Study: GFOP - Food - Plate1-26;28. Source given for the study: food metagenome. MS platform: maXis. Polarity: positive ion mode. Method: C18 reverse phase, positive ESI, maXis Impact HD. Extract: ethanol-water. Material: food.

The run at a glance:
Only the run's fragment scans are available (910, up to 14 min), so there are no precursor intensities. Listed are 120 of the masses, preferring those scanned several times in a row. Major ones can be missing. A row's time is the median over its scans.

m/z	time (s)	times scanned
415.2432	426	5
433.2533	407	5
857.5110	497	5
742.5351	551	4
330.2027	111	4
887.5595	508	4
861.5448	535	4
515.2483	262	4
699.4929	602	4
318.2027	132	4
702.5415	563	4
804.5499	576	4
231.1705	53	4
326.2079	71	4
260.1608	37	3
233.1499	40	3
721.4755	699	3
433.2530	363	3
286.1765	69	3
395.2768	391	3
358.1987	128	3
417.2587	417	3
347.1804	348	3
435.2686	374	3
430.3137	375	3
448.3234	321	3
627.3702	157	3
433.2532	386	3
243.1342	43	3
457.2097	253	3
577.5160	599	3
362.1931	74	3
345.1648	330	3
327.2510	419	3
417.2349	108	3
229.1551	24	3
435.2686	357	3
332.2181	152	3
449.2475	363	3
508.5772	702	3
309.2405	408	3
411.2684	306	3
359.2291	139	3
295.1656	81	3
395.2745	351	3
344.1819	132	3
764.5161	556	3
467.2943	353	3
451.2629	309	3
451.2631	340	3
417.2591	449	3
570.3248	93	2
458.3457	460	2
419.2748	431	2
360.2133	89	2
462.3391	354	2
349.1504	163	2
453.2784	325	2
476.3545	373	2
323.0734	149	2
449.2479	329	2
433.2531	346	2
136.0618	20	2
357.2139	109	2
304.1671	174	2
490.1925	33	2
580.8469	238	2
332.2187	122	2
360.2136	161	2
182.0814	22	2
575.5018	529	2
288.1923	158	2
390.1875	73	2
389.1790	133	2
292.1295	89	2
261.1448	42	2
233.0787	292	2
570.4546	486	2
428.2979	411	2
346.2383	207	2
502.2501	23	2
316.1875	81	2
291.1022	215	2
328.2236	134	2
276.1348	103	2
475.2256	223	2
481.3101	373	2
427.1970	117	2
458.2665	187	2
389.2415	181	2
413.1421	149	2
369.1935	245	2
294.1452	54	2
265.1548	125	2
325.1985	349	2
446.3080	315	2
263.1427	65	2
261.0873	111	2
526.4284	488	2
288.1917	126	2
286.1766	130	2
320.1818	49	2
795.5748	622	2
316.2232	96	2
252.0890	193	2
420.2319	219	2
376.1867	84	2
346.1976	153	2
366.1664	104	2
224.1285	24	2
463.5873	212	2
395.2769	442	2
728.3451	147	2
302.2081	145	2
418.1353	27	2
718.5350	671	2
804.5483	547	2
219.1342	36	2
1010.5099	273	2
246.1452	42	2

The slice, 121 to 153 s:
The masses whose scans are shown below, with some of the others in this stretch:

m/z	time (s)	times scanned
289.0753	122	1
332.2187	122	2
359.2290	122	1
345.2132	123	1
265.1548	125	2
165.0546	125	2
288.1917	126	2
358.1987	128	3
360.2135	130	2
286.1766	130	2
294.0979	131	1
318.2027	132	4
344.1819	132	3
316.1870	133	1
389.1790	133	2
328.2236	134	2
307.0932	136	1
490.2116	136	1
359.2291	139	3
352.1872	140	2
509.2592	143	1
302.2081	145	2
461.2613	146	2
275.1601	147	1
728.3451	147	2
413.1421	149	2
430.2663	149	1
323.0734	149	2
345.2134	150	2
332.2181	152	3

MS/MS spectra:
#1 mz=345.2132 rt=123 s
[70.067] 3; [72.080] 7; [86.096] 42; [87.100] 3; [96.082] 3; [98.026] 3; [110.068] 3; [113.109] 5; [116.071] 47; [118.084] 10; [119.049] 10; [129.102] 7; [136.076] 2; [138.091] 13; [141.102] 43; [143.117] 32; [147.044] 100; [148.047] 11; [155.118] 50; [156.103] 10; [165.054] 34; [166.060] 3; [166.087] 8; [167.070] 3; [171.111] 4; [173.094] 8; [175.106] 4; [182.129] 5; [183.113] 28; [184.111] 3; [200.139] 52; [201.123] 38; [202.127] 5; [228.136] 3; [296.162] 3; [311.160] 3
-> By mass alone: 118.084 C5H12NO2+, 116.071 C5H10NO2+, 86.096 C5H12N+, 72.080 C4H10N+. Possible markers: 86.096 (leucine or isoleucine immonium).

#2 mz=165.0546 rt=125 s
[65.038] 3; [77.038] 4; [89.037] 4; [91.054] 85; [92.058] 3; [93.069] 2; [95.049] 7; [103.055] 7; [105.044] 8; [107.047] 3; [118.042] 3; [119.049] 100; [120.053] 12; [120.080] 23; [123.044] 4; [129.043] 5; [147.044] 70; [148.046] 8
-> [M+H]+, C9H8O3, O=C(O)C=Cc1ccc(O)cc1, p-coumaric acid [level 2] A positional isomer or stereoisomer could give the same spectrum. Class: Phenylpropanoids and polyketides / Cinnamic acids and derivatives.
Peaks: 147.044 = C9H7O2+ coumaroyl acylium | 119.049 = C8H7O+ loss of CH2O2 | 95.049 = C6H7O+ (*c1ccc(O)cc1) | 91.054 = C7H7+ benzyl/tropylium

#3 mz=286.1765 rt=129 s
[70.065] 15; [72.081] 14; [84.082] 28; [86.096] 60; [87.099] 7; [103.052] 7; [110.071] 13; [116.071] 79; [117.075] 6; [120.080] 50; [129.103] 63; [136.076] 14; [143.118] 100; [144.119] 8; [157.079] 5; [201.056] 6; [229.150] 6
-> Tentatively Gly-Ile-Pro, CCC(C)C(NC(=O)CN)C(=O)N1CCCC1C(=O)O or a related isomer (C13H23N3O4, [M+H]+). Class: Carboxylic acids and derivatives.
Peaks: 143.118 = C7H15N2O+ | 136.076 = C8H10NO+ | 129.103 = C6H13N2O+ | 120.080 = C8H10N+ | 116.071 = C5H10NO2+ | 110.071 = C5H8N3+ | 103.052 = C8H7+ | 86.096 = C5H12N+ | 84.082 = C5H10N+ | 72.081 = C4H10N+ | 70.065 = C4H8N+
Structure candidates for C13H23N3O4 [M+H]+, most likely first: 0.30 Gly-Ile-Pro, CCC(C)C(NC(=O)CN)C(=O)N1CCCC1C(=O)O | 0.07 Gly-Leu-Pro, CC(C)CC(NC(=O)CN)C(=O)N1CCCC1C(=O)O | 0.63 other

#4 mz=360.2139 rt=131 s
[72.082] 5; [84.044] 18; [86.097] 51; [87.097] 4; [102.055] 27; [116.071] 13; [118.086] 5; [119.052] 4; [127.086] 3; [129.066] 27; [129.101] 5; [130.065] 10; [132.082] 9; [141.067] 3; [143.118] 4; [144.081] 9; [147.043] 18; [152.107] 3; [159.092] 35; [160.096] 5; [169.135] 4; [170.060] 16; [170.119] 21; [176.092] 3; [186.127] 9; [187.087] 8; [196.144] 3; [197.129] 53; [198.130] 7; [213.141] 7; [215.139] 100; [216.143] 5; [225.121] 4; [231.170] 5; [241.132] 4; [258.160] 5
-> Ion C16H30N3O6+, likely [M+H]+ of C16H29N3O6; structure open.
Peaks: 258.160 = C15H20N3O+ | 231.170 = C11H23N2O3+ | 215.139 = C10H19N2O3+ | 197.129 = C10H17N2O2+ | 187.087 = C11H11N2O+ | 186.127 = C13H16N+ | 170.119 = C9H16NO2+ | 170.060 = C11H8NO+ | 169.135 = C9H17N2O+ | 159.092 = C10H11N2+ | 147.043 = C9H7O2+ | 144.081 = C10H10N+ | 143.118 = C7H15N2O+ | 132.082 = C9H10N+ | 130.065 = C9H8N+ | 129.101 = C6H13N2O+ | 129.066 = C5H9N2O2+ | 118.086 = C5H12NO2+ | 116.071 = C5H10NO2+ | 102.055 = C4H8NO2+ | 86.097 = C5H12N+ | 84.044 = C4H6NO+ | 72.082 = C4H10N+
Structure candidates for C16H29N3O6 [M+H]+, most likely first: 0.12 Glu-Ile-Val, CCC(C)C(NC(=O)C(N)CCC(=O)O)C(=O)NC(C(=O)O)C(C)C | 0.08 Glu-Leu-Val, CC(C)CC(NC(=O)C(N)CCC(=O)O)C(=O)NC(C(=O)O)C(C)C | 0.80 other

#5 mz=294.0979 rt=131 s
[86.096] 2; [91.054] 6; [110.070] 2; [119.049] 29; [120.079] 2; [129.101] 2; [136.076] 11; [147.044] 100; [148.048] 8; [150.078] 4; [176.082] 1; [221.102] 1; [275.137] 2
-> Ion C14H16NO6+, likely [M+H]+ of C14H15NO6; structure open. Class: Cinnamic acids and derivatives.
Peaks: 147.044 = C9H7O2+ | 136.076 = C8H10NO+ | 119.049 = C8H7O+ | 91.054 = C7H7+
Structure candidates for C14H15NO6 [M+H]+, most likely first: 0.15 O=C(O)CCC(NC(=O)C=Cc1ccc(O)cc1)C(=O)O | 0.85 other

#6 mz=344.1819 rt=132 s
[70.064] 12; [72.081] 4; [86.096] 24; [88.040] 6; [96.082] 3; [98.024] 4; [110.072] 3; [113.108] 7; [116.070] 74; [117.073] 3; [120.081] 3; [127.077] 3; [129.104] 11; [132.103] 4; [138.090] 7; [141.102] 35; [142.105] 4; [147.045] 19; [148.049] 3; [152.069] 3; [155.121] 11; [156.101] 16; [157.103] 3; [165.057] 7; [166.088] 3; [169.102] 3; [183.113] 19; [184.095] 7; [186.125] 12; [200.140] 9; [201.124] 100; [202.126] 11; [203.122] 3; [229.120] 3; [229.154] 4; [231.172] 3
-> Tentatively Asp-Ile-Pro, CCC(C)C(NC(=O)C(N)CC(=O)O)C(=O)N1CCCC1C(=O)O or a related isomer (C15H25N3O6, [M+H]+). Class: Carboxylic acids and derivatives.
Peaks: 229.154 = C11H21N2O3+ | 201.124 = C9H17N2O3+ | 183.113 = C9H15N2O2+ | 156.101 = C8H14NO2+ | 147.045 = C9H7O2+ | 141.102 = C7H13N2O+ | 138.090 = C8H12NO+ | 132.103 = C6H14NO2+ | 129.104 = C6H13N2O+ | 116.070 = C5H10NO2+ | 113.108 = C6H13N2+ | 98.024 = C4H4NO2+ | 88.040 = C3H6NO2+ | 86.096 = C5H12N+ | 70.064 = C4H8N+
Structure candidates for C15H25N3O6 [M+H]+, most likely first: 0.38 Asp-Ile-Pro, CCC(C)C(NC(=O)C(N)CC(=O)O)C(=O)N1CCCC1C(=O)O | 0.04 Asp-Leu-Pro, CC(C)CC(NC(=O)C(N)CC(=O)O)C(=O)N1CCCC1C(=O)O | 0.58 other

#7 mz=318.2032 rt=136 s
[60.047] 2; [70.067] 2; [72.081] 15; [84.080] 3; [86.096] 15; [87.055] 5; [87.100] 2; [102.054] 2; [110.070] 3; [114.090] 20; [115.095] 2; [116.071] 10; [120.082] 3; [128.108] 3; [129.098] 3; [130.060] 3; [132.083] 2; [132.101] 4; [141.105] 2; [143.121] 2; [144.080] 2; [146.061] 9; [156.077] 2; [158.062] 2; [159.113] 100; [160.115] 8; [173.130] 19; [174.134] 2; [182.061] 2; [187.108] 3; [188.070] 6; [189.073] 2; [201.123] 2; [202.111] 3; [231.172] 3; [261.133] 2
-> Ion C14H28N3O5+, likely [M+H]+ of C14H27N3O5; structure open. Class: Carboxylic acids and derivatives.
Peaks: 159.113 = C7H15N2O2+ | 146.061 = C9H8NO+ | 116.071 = C5H10NO2+ | 114.090 = C6H12NO+ | 87.055 = C3H7N2O+ | 86.096 = C5H12N+ | 72.081 = C4H10N+
Structure candidates for C14H27N3O5 [M+H]+, most likely first: 0.20 Ser-Val-Ile, CCC(C)C(NC(=O)C(NC(=O)C(N)CO)C(C)C)C(=O)O | 0.15 Ser-Val-Leu, CC(C)CC(NC(=O)C(NC(=O)C(N)CO)C(C)C)C(=O)O | 0.07 Ser-Leu-Val, CC(C)CC(NC(=O)C(N)CO)C(=O)NC(C(=O)O)C(C)C | 0.58 other

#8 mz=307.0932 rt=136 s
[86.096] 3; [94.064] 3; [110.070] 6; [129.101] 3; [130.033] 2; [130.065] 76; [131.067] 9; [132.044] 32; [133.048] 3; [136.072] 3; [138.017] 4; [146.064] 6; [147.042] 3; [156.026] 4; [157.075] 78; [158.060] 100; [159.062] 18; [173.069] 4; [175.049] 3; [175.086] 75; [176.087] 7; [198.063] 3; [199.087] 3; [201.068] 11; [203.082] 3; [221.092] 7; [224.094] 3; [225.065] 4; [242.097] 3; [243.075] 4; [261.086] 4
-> Ion C14H15N2O6+, likely [M+H]+ of C14H14N2O6; structure open.
Peaks: 243.075 = C13H11N2O3+ loss of CH2O2 + H2O | 225.065 = C13H9N2O2+ | 221.092 = C11H13N2O3+ loss of C3H2O3 | 175.086 = C10H11N2O+ | 158.060 = C10H8NO+ | 157.075 = C10H9N2+ | 138.017 = C6H4NO3+ | 132.044 = C8H6NO+ | 130.065 = C9H8N+

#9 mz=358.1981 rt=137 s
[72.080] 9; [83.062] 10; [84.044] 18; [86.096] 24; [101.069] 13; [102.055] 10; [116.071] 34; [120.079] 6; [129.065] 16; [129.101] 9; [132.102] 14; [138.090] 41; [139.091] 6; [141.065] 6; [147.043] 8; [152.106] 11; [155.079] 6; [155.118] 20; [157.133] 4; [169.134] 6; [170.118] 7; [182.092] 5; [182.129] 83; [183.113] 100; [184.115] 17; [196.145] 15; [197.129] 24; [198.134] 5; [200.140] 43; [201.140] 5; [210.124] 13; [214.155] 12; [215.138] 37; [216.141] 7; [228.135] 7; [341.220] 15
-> Ion C16H28N3O6+, likely [M+H]+ of C16H27N3O6; structure open. Class: Carboxylic acids and derivatives. This scan alone may not settle the call.
Peaks: 228.135 = C10H18N3O3+ | 215.138 = C10H19N2O3+ | 214.155 = C10H20N3O2+ | 210.124 = C10H16N3O2+ | 200.140 = C9H18N3O2+ | 197.129 = C10H17N2O2+ | 196.145 = C10H18N3O+ | 183.113 = C9H15N2O2+ | 182.129 = C9H16N3O+ | 182.092 = C8H12N3O2+ | 170.118 = C9H16NO2+ | 169.134 = C9H17N2O+ | 155.118 = C8H15N2O+ | 152.106 = C9H14NO+ | 147.043 = C9H7O2+ | 141.065 = C6H9N2O2+ | 138.090 = C8H12NO+ | 132.102 = C6H14NO2+ | 129.101 = C6H13N2O+ | 129.065 = C5H9N2O2+ | 120.079 = C8H10N+ | 116.071 = C5H10NO2+ | 102.055 = C4H8NO2+ | 101.069 = C4H9N2O+ | 86.096 = C5H12N+ | 84.044 = C4H6NO+ | 72.080 = C4H10N+
Structure candidates for C16H27N3O6 [M+H]+, most likely first: 0.13 Glu-Leu-Pro, CC(C)CC(NC(=O)C(N)CCC(=O)O)C(=O)N1CCCC1C(=O)O | 0.04 Glu-Ile-Pro, CCC(C)C(NC(=O)C(N)CCC(=O)O)C(=O)N1CCCC1C(=O)O | 0.83 other

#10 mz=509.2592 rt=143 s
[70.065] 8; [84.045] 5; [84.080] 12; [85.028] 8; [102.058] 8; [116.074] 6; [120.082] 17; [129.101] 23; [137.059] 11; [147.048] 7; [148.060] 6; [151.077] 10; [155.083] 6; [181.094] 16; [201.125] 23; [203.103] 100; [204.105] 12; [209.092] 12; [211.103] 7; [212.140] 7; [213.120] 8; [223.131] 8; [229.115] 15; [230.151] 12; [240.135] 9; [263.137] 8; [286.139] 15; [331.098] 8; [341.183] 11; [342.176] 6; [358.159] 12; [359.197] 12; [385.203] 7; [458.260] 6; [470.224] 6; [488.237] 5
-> By mass alone: 84.080 C5H10N+, 84.045 C4H6NO+, 70.065 C4H8N+.

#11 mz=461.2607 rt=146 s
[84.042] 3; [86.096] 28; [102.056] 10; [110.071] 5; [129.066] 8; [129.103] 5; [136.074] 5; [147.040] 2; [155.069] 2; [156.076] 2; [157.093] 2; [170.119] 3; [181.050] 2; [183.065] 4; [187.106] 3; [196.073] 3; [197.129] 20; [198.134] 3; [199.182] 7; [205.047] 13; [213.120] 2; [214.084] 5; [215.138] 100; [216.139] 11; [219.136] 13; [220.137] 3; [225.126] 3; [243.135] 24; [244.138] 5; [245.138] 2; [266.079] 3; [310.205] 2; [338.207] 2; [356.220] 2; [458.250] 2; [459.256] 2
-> Ion formula C20H37N4O8+; adduct and structure open. Class: Polypeptides.
Peaks: 243.135 = C11H19N2O4+ | 215.138 = C10H19N2O3+ | 199.182 = C11H23N2O+ | 197.129 = C10H17N2O2+ | 136.074 = C8H10NO+ | 129.103 = C6H13N2O+ | 129.066 = C5H9N2O2+ | 110.071 = C5H8N3+ | 102.056 = C4H8NO2+ | 86.096 = C5H12N+

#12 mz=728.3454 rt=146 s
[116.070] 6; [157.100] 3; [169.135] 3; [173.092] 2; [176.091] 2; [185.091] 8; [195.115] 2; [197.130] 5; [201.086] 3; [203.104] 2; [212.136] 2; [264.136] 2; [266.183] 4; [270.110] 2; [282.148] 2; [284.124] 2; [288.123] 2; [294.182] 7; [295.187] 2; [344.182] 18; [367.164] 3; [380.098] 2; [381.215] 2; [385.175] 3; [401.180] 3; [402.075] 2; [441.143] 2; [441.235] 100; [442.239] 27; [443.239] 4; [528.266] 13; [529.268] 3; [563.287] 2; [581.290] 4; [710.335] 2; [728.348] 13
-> By mass alone: 116.070 C5H10NO2+.

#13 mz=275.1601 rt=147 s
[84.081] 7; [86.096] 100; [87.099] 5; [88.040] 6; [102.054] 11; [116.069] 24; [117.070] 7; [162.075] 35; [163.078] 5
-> Ion C12H23N2O5+, likely [M+H]+ of C12H22N2O5; structure open. Class: Carboxylic acids and derivatives.
Peaks: 162.075 = C6H12NO4+ | 116.069 = C5H10NO2+ | 102.054 = C4H8NO2+ | 88.040 = C3H6NO2+ | 86.096 = C5H12N+ | 84.081 = C5H10N+

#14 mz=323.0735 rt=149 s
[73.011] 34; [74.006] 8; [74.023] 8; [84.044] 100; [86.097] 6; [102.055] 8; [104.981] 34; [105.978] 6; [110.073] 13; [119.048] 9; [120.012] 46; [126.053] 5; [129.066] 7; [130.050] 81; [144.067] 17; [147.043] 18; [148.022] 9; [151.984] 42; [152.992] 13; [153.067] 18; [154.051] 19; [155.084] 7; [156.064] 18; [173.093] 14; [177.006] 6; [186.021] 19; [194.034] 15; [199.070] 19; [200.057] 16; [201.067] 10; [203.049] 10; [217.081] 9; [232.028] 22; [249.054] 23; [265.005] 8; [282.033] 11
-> [M+H]+ of C11H18N2O5S2; best candidate, uncertain: gamma-glutamyl-S-allylmercaptocysteine, C=CCSSCC(NC(=O)CCC(N)C(=O)O)C(=O)O. Class: Carboxylic acids and derivatives.
Peaks: 249.054 = C8H13N2O5S+ loss of C3H6S | 203.049 = C7H11N2O3S+ | 199.070 = C8H11N2O4+ | 186.021 = C7H8NO3S+ | 173.093 = C7H13N2O3+ | 156.064 = C7H10NO3+ | 154.051 = C7H8NO3+ | 153.067 = C7H9N2O2+ | 151.984 = C3H6NO2S2+ | 148.022 = C8H6NS+ | 147.043 = C9H7O2+ | 144.067 = C6H10NO3+ | 130.050 = C5H8NO3+ | 129.066 = C5H9N2O2+ | 126.053 = C6H8NO2+ | 120.012 = C3H6NO2S+ | 119.048 = C8H7O+ | 102.055 = C4H8NO2+ | 86.097 = C5H12N+ | 84.044 = C4H6NO+ | 74.023 = C2H4NO2+ | 74.006 = C2H4NS+ | 73.011 = C3H5S+
Structure candidates for C11H18N2O5S2 [M+H]+, most likely first: 0.67 gamma-glutamyl-S-allylmercaptocysteine, C=CCSSCC(NC(=O)CCC(N)C(=O)O)C(=O)O | 0.33 other

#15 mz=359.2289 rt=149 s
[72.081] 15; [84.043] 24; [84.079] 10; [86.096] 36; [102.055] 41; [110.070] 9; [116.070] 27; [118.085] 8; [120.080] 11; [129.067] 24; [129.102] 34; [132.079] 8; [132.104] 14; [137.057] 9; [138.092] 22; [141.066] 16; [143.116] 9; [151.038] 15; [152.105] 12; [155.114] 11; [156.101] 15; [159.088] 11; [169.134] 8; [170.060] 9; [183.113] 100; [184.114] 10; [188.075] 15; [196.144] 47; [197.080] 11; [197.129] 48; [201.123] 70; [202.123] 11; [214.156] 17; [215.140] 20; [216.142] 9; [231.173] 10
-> Ion C16H31N4O5+, likely [M+H]+ of C16H30N4O5; structure open.
Peaks: 202.123 = C13H16NO+ | 201.123 = C9H17N2O3+ | 197.129 = C10H17N2O2+ | 196.144 = C10H18N3O+ | 183.113 = C9H15N2O2+ | 170.060 = C11H8NO+ | 169.134 = C9H17N2O+ | 159.088 = C5H11N4O2+ | 156.101 = C8H14NO2+ | 151.038 = C8H7O3+ | 143.116 = C7H15N2O+ | 141.066 = C6H9N2O2+ | 138.092 = C8H12NO+ | 137.057 = C3H9N2O4+ | 132.079 = C9H10N+ | 129.102 = C6H13N2O+ | 129.067 = C5H9N2O2+ | 120.080 = C8H10N+ | 116.070 = C5H10NO2+ | 110.070 = C5H8N3+ | 102.055 = C4H8NO2+ | 86.096 = C5H12N+ | 84.079 = C5H10N+ | 84.043 = C4H6NO+ | 72.081 = C4H10N+

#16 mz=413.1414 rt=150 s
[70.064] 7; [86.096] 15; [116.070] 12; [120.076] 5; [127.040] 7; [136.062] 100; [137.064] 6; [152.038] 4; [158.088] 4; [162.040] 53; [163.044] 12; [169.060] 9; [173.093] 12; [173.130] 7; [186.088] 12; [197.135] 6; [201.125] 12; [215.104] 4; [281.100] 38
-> [M+H]+ of C15H20N6O8, probably N6-Threonylcarbamoyladenosine, CC(O)C(NC(=O)Nc1ncnc2c1ncn2C1OC(CO)C(O)C1O)C(=O)O. Class: Purine nucleosides.
Peaks: 281.100 = C10H13N6O4+ (*n1cnc2c(NC(=O)NC(C(=O)O)C(C)O)ncnc21) | 186.088 = C7H12N3O3+ | 173.093 = C7H13N2O3+ | 169.060 = C7H9N2O3+ | 127.040 = C6H7O3+ | 120.076 = C3H10N3O2+ | 116.070 = C5H10NO2+ | 86.096 = C5H12N+ | 70.064 = C4H8N+
Structure candidates for C15H20N6O8 [M+H]+, most likely first: 0.75 N6-Threonylcarbamoyladenosine, CC(O)C(NC(=O)Nc1ncnc2c1ncn2C1OC(CO)C(O)C1O)C(=O)O | 0.25 other

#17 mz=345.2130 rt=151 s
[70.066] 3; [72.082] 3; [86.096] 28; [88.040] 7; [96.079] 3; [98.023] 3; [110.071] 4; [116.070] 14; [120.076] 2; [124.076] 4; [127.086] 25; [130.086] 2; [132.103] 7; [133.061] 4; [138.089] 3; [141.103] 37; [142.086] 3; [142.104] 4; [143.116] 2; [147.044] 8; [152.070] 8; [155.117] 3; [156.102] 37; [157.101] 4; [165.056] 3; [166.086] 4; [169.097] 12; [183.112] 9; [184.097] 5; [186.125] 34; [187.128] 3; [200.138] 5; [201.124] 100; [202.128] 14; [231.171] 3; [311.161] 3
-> Ion C15H29N4O5+, likely [M+H]+ of C15H28N4O5; structure open.
Peaks: 201.124 = C9H17N2O3+ | 200.138 = C9H18N3O2+ | 184.097 = C9H14NO3+ | 183.112 = C9H15N2O2+ | 169.097 = C8H13N2O2+ | 166.086 = C9H12NO2+ | 157.101 = C12H13+ | 156.102 = C8H14NO2+ | 152.070 = C8H10NO2+ | 147.044 = C9H7O2+ | 141.103 = C7H13N2O+ | 132.103 = C6H14NO2+ | 127.086 = C6H11N2O+ | 116.070 = C5H10NO2+ | 110.071 = C5H8N3+ | 88.040 = C3H6NO2+ | 86.096 = C5H12N+
Structure candidates for C15H28N4O5 [M+H]+, most likely first: 0.19 Asn-Val-Leu, CC(C)CC(NC(=O)C(NC(=O)C(N)CC(N)=O)C(C)C)C(=O)O | 0.05 Asn-Val-Ile, CCC(C)C(NC(=O)C(NC(=O)C(N)CC(N)=O)C(C)C)C(=O)O | 0.76 other

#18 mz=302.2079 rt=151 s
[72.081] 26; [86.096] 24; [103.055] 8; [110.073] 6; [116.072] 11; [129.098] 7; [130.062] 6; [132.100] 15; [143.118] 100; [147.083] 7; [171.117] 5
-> Ion C14H28N3O4+, likely [M+H]+ of C14H27N3O4; structure open. This scan alone may not settle the call.
Peaks: 171.117 = C13H15+ | 143.118 = C7H15N2O+ | 132.100 = C6H14NO2+ | 130.062 = C4H8N3O2+ | 116.072 = C5H10NO2+ | 103.055 = C8H7+ | 86.096 = C5H12N+ | 72.081 = C4H10N+

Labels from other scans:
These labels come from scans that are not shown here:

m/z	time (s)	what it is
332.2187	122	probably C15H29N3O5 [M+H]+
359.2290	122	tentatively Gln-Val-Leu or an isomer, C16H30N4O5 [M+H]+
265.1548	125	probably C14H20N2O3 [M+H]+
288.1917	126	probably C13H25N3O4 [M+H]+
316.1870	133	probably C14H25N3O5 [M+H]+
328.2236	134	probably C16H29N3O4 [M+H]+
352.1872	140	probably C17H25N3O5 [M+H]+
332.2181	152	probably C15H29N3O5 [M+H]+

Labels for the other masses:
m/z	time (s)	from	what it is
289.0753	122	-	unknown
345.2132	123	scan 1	unknown
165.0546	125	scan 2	putatively p-coumaric acid, C9H8O3 [M+H]+
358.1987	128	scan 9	probably C16H27N3O6 [M+H]+
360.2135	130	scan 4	probably C16H29N3O6 [M+H]+
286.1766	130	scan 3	tentatively Gly-Ile-Pro or an isomer, C13H23N3O4 [M+H]+
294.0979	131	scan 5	probably C14H15NO6 [M+H]+
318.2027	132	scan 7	probably C14H27N3O5 [M+H]+
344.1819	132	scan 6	tentatively Asp-Ile-Pro or an isomer, C15H25N3O6 [M+H]+
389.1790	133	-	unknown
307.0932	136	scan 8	probably C14H14N2O6 [M+H]+
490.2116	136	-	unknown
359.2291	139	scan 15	probably C16H30N4O5 [M+H]+
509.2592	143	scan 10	unknown
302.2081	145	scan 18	probably C14H27N3O4 [M+H]+
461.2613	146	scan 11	C20H37N4O8+
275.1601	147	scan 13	probably C12H22N2O5 [M+H]+
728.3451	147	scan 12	unknown
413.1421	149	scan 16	likely N6-Threonylcarbamoyladenosine, C15H20N6O8 [M+H]+
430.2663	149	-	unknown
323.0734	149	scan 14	tentatively gamma-glutamyl-S-allylmercaptocysteine, C11H18N2O5S2 [M+H]+
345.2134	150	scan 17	probably C15H28N4O5 [M+H]+